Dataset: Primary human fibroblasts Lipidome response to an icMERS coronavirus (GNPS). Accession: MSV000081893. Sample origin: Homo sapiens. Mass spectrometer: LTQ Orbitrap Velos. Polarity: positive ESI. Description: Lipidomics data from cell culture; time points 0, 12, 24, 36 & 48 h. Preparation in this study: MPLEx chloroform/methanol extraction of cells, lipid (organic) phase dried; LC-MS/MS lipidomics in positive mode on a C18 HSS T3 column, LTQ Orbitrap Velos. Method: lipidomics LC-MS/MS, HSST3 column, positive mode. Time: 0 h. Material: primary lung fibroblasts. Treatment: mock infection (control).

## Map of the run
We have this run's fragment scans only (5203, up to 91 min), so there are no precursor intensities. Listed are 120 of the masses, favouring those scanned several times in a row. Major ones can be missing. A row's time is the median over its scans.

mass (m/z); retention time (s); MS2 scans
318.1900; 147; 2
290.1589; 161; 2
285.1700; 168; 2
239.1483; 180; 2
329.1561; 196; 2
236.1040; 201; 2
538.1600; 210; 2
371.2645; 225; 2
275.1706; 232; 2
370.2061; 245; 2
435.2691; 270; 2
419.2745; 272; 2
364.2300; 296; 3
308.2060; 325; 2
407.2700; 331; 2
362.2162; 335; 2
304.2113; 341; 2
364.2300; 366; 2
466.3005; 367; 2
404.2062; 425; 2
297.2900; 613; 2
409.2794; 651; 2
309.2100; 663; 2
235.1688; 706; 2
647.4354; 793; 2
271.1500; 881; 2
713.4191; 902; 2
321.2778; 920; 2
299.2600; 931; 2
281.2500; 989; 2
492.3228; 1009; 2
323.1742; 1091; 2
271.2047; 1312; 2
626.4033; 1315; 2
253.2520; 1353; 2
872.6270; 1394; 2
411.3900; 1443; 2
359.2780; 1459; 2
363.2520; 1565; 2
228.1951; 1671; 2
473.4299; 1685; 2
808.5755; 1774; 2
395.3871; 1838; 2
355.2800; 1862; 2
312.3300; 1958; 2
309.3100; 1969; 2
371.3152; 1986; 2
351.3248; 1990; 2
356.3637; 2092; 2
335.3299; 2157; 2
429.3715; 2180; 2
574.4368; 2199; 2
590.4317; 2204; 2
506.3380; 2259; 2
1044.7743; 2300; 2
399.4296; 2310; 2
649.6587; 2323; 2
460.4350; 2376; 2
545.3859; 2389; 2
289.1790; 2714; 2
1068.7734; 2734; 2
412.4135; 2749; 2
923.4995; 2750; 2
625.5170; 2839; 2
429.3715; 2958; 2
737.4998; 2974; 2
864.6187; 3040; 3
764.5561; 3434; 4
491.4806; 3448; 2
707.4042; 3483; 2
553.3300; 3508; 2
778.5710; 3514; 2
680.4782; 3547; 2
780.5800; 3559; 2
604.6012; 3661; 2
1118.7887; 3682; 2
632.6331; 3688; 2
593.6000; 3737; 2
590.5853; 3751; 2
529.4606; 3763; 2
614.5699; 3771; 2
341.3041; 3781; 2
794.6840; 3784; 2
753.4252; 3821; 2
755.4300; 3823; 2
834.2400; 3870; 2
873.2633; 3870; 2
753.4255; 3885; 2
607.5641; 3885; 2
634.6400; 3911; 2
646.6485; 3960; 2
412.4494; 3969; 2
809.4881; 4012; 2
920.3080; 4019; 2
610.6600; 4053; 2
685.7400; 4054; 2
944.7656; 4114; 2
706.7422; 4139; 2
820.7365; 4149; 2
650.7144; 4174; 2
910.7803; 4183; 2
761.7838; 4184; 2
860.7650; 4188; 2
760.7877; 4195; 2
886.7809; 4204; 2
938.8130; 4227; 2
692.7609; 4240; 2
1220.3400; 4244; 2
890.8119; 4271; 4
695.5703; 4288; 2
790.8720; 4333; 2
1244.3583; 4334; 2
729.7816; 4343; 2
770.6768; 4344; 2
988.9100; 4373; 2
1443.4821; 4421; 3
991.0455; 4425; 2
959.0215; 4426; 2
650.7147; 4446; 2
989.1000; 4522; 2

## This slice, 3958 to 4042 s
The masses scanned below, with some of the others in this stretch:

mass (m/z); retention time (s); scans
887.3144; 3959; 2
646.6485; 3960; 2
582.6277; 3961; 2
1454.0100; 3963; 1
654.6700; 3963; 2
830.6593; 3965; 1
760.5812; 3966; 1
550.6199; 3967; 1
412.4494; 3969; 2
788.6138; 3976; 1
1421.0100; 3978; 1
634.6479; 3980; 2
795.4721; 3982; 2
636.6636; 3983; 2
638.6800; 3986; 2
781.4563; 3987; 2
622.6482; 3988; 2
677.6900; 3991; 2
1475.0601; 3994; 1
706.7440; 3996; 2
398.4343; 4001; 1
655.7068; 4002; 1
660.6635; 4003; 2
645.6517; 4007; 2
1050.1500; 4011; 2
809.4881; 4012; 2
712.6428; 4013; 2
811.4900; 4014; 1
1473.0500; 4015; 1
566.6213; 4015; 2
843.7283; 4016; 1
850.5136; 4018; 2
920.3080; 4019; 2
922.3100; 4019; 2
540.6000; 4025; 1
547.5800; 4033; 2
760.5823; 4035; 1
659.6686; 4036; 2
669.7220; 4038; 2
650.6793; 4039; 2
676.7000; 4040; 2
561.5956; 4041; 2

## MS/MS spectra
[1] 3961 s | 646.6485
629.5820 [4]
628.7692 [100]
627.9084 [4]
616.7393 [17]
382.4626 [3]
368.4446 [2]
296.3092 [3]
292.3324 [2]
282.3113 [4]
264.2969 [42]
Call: Ion formula C43H84NO2+; adduct and structure open. This scan alone may not settle the call. Some main peaks are unassigned, so the spectrum may be mixed.

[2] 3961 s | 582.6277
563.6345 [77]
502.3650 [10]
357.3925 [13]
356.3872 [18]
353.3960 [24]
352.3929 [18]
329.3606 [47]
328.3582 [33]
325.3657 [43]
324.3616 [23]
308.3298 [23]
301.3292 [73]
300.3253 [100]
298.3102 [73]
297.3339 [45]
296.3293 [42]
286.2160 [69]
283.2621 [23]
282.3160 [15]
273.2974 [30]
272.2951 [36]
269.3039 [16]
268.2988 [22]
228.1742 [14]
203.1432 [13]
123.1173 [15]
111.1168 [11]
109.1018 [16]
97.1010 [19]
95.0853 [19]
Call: Small ions: 123.1173 C9H15+, 111.1168 C8H15+, 109.1018 C8H13+, 97.1010 C7H13+, 95.0853 C7H11+.

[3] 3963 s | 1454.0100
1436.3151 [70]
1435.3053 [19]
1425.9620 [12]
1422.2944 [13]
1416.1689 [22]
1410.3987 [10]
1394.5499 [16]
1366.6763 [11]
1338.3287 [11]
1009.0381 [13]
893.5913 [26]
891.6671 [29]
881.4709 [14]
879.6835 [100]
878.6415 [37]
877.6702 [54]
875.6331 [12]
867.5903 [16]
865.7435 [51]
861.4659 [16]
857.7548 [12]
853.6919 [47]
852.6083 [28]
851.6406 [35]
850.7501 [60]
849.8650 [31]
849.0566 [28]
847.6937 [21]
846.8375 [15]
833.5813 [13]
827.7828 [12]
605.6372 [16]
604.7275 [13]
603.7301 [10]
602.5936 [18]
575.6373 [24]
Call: Ion formula probably C81H147O17P2+. This ion alone may not settle the call. Some main peaks are unassigned, so the spectrum may be mixed.

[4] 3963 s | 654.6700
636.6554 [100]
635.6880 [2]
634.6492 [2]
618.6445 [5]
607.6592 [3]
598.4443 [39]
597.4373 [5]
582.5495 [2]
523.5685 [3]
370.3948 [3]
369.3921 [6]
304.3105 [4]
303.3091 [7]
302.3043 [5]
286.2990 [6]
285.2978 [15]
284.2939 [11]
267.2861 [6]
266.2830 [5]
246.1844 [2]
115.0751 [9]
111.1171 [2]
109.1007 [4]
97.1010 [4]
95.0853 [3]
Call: Likely inorganic or metal-containing ion. This scan alone may not settle the call. Estimated probability 0.78.

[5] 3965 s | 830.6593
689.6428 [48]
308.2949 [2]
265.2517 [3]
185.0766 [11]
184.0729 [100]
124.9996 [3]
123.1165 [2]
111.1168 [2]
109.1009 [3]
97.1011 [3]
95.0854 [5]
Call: Ion formula C47H93NO8P+; adduct and structure open. Estimated probability 0.97.
Fragment ions:
  95.0854 C7H11+
  184.0729 C5H15NO4P+
  689.6428 C45H85O4+

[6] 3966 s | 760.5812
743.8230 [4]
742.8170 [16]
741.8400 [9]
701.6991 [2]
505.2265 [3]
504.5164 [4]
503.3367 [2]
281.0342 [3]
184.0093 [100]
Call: Ion formula C42H83NO8P+; adduct and structure open.

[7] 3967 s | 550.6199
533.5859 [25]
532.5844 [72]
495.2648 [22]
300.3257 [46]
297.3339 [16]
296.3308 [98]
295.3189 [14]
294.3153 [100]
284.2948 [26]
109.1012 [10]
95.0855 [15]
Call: Small ions: 109.1012 C8H13+, 95.0855 C7H11+.

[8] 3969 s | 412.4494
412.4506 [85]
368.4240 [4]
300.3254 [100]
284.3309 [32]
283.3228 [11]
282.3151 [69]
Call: Ion C27H58NO+, likely [M]+ of C27H58NO; structure open. Estimated probability 0.92. Likely class: Organonitrogen compounds.
Fragment ions:
  282.3151 C19H40N+
  284.3309 C19H42N+
  300.3254 C19H42NO+
  368.4240 C25H54N+ (loss of C2H4O)
  412.4506 C27H58NO+ (precursor)

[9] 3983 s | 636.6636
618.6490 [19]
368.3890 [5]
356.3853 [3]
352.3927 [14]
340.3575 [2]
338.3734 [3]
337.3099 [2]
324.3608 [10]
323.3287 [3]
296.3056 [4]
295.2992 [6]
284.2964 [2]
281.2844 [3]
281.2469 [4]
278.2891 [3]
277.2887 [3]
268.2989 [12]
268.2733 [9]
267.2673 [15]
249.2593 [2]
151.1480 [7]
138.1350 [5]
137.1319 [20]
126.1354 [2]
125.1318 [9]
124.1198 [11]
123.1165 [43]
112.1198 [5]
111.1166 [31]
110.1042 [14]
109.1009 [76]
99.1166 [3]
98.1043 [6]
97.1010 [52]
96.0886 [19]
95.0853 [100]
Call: Ion formula C42H86NO2+; adduct and structure open. Estimated probability 0.93.
Fragment ions:
  95.0853 C7H11+
  97.1010 C7H13+
  109.1009 C8H13+
  111.1166 C8H15+
  123.1165 C9H15+
  125.1318 C9H17+
  137.1319 C10H17+
  151.1480 C11H19+
  267.2673 C18H35O+
  268.2989 C18H38N+
  295.2992 C20H39O+
  324.3608 C22H46N+
  352.3927 C24H50N+
  368.3890 C24H50NO+

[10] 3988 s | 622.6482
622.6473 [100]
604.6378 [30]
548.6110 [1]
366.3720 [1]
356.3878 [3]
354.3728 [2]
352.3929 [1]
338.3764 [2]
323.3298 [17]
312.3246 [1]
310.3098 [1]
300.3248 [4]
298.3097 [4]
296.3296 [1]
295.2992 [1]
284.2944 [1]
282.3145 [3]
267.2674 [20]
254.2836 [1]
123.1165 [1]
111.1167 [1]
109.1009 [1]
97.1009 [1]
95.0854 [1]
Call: Ion C41H84NO2+, likely [M+H]+ of C41H83NO2; structure open. Estimated probability 0.85.
Fragment ions:
  109.1009 C8H13+
  254.2836 C17H36N+
  267.2674 C18H35O+
  282.3145 C19H40N+
  296.3296 C20H42N+
  298.3097 C19H40NO+
  300.3248 C19H42NO+
  310.3098 C20H40NO+
  323.3298 C22H43O+
  338.3764 C23H48N+
  354.3728 C23H48NO+
  356.3878 C23H50NO+
  604.6378 C41H82NO+ (loss of H2O)
  622.6473 C41H84NO2+ (precursor)

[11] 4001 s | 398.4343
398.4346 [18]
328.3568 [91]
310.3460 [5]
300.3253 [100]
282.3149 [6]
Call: Ion formula C26H56NO+; adduct and structure open. Estimated probability 0.99.
Fragment ions:
  282.3149 C19H40N+
  300.3253 C19H42NO+ (loss of C7H14)
  310.3460 C21H44N+ (loss of C5H12O)
  328.3568 C21H46NO+ (loss of C5H10)
  398.4346 C26H56NO+ (precursor)

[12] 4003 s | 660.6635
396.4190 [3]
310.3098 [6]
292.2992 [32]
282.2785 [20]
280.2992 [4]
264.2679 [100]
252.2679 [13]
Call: ceramide; Cer 44:1;O2; C44H87NO3; [M+H-H2O]+. Only the total of carbons and double bonds is known.
Fragment ions:
  252.2679 C17H34N+
  264.2679 C18H34N+
  280.2992 C19H38N+
  282.2785 C18H36NO+
  292.2992 C20H38N+
  310.3098 C20H40NO+

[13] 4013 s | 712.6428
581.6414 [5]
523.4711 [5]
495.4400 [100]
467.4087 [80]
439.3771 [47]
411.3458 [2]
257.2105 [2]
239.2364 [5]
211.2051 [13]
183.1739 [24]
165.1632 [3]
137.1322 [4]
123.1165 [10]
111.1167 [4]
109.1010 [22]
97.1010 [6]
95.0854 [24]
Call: triacylglycerol; TG 40:0; C43H82O6; [M+NH4]+. Sum composition; the individual chains are not resolved.
Fragment ions:
  95.0854 C7H11+
  97.1010 C7H13+
  109.1010 C8H13+
  123.1165 C9H15+
  137.1322 C10H17+
  183.1739 C12H23O+
  211.2051 C14H27O+
  239.2364 C16H31O+
  439.3771 C27H51O4+
  467.4087 C29H55O4+
  495.4400 C31H59O4+
  523.4711 C33H63O4+

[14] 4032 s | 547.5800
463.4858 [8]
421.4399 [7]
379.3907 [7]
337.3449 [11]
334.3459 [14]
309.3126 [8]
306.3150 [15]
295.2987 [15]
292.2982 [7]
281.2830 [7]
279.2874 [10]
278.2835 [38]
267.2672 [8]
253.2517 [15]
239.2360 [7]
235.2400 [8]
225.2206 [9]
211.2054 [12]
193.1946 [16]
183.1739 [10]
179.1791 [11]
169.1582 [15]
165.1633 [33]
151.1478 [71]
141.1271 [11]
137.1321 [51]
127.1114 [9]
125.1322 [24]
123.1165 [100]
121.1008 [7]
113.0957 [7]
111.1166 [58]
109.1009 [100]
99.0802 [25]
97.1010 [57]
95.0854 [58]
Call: Formula candidates: C38H75O+, score 0.60. Top candidate: [M+H]+ of C38H74O. If C38H75O+: fragment formulas: 463.4858 C32H63O+, 421.4399 C29H57O+, 379.3907 C26H51O+, 337.3449 C23H45O+, 295.2987 C20H39O+, 281.2830 C19H37O+, 267.2672 C18H35O+, 253.2517 C17H33O+, 239.2360 C16H31O+, 225.2206 C15H29O+, 211.2054 C14H27O+, 193.1946 C14H25+, 183.1739 C12H23O+, 179.1791 C13H23+, 169.1582 C11H21O+, 165.1633 C12H21+, 151.1478 C11H19+, 141.1271 C9H17O+, 137.1321 C10H17+, 127.1114 C8H15O+, 125.1322 C9H17+, 123.1165 C9H15+, 121.1008 C9H13+, 113.0957 C7H13O+, 111.1166 C8H15+, 109.1009 C8H13+, 99.0802 C6H11O+, 97.1010 C7H13+, 95.0854 C7H11+.

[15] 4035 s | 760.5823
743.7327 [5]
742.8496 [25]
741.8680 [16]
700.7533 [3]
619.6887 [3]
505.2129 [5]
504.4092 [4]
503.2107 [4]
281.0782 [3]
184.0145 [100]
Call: Likely the lipid PC 34:1 (C42H82NO8P, [M+H]+). Estimated probability 0.89.
Fragment ions:
  184.0145 C7H7NO3P+

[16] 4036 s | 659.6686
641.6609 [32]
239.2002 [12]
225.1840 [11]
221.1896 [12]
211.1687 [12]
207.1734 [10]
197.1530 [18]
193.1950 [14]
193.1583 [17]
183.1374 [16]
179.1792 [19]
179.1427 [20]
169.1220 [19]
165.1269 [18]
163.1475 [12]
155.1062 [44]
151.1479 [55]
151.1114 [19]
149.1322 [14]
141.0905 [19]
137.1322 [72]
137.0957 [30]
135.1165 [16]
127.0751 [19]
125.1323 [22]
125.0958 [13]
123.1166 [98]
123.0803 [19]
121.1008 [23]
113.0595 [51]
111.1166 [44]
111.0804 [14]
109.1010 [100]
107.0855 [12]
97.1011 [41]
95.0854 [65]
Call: Formula only (level 4): ion C45H87O2+; adduct uncertain.
Fragment ions:
  95.0854 C7H11+
  97.1011 C7H13+
  107.0855 C8H11+
  109.1010 C8H13+
  111.0804 C7H11O+
  111.1166 C8H15+
  113.0595 C6H9O2+
  121.1008 C9H13+
  123.0803 C8H11O+
  123.1166 C9H15+
  125.0958 C8H13O+
  125.1323 C9H17+
  127.0751 C7H11O2+
  135.1165 C10H15+
  137.0957 C9H13O+
  137.1322 C10H17+
  141.0905 C8H13O2+
  149.1322 C11H17+
  151.1114 C10H15O+
  151.1479 C11H19+
  155.1062 C9H15O2+
  163.1475 C12H19+
  165.1269 C11H17O+
  169.1220 C10H17O2+
  179.1427 C12H19O+
  179.1792 C13H23+
  183.1374 C11H19O2+
  193.1583 C13H21O+
  193.1950 C14H25+
  197.1530 C12H21O2+
  207.1734 C14H23O+
  211.1687 C13H23O2+
  221.1896 C15H25O+
  225.1840 C14H25O2+
  239.2002 C15H27O2+
  641.6609 C45H85O+ (loss of H2O)

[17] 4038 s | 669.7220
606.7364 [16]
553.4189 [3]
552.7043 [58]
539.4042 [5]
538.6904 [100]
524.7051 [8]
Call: Likely inorganic or metal-containing ion. Estimated probability 0.80.

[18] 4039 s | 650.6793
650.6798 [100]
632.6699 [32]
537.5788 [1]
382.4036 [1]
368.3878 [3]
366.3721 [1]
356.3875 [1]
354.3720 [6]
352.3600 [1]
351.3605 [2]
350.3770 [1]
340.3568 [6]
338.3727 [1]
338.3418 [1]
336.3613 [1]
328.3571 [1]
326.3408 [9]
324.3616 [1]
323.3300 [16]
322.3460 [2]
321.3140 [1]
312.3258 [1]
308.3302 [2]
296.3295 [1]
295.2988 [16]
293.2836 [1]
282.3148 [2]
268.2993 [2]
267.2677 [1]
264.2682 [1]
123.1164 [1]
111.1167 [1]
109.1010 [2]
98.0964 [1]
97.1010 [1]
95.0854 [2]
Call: Ion formula probably C43H88NO2+. Estimated probability 0.61.
Fragment ions:
  95.0854 C7H11+
  109.1010 C8H13+
  267.2677 C18H35O+
  268.2993 C18H38N+
  282.3148 C19H40N+
  295.2988 C20H39O+
  308.3302 C21H42N+
  322.3460 C22H44N+
  323.3300 C22H43O+
  326.3408 C21H44NO+
  328.3571 C21H46NO+
  340.3568 C22H46NO+
  351.3605 C24H47O+
  354.3720 C23H48NO+
  356.3875 C23H50NO+
  368.3878 C24H50NO+
  632.6699 C43H86NO+ (loss of H2O)
  650.6798 C43H88NO2+ (precursor)

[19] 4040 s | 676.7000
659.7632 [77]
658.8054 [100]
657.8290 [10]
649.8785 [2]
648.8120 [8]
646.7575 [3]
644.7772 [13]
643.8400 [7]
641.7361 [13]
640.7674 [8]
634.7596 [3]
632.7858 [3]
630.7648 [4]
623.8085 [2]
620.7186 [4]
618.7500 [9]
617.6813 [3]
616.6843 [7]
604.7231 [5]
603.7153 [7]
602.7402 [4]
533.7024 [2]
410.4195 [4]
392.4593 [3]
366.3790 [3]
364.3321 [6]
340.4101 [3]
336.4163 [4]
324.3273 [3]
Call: Likely inorganic or metal-containing ion. Estimated probability 0.65.

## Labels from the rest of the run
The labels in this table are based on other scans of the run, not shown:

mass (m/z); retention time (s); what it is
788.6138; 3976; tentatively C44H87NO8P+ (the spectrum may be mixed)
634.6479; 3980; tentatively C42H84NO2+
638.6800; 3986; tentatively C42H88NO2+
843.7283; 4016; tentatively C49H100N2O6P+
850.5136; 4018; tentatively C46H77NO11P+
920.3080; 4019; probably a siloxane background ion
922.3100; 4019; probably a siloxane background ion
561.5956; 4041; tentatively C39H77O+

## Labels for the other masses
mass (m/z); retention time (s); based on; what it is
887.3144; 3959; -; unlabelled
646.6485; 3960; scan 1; probably C43H84NO2+ (the spectrum may be mixed)
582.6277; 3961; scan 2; unlabelled
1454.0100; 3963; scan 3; tentatively C81H147O17P2+ (the spectrum may be mixed)
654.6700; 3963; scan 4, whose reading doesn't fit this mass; unlabelled
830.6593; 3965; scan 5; C47H93NO8P+
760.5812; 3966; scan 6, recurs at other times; probably C42H83NO8P+ (perhaps background, or a peak's tail)
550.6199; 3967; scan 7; unlabelled
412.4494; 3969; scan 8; probably C27H58NO [M]+
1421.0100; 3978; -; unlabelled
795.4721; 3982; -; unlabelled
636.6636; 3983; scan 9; C42H86NO2+
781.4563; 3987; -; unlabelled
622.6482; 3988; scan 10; probably C41H83NO2 [M+H]+
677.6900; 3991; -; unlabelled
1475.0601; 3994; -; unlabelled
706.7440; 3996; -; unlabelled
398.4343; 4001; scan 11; C26H56NO+
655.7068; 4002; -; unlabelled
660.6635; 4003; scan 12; Cer 44:1;O2, C44H87NO3 [M+H-H2O]+
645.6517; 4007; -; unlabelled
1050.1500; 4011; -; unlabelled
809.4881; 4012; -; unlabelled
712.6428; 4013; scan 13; TG 40:0, C43H82O6 [M+NH4]+
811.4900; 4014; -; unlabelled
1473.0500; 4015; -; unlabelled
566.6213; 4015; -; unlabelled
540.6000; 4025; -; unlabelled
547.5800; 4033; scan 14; unlabelled
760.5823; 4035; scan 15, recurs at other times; likely PC 34:1, C42H82NO8P [M+H]+ (perhaps background, or a peak's tail)
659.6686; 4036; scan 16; C45H87O2+
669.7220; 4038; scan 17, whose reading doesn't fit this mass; unlabelled
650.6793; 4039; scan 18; tentatively C43H88NO2+
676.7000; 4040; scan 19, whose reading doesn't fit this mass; unlabelled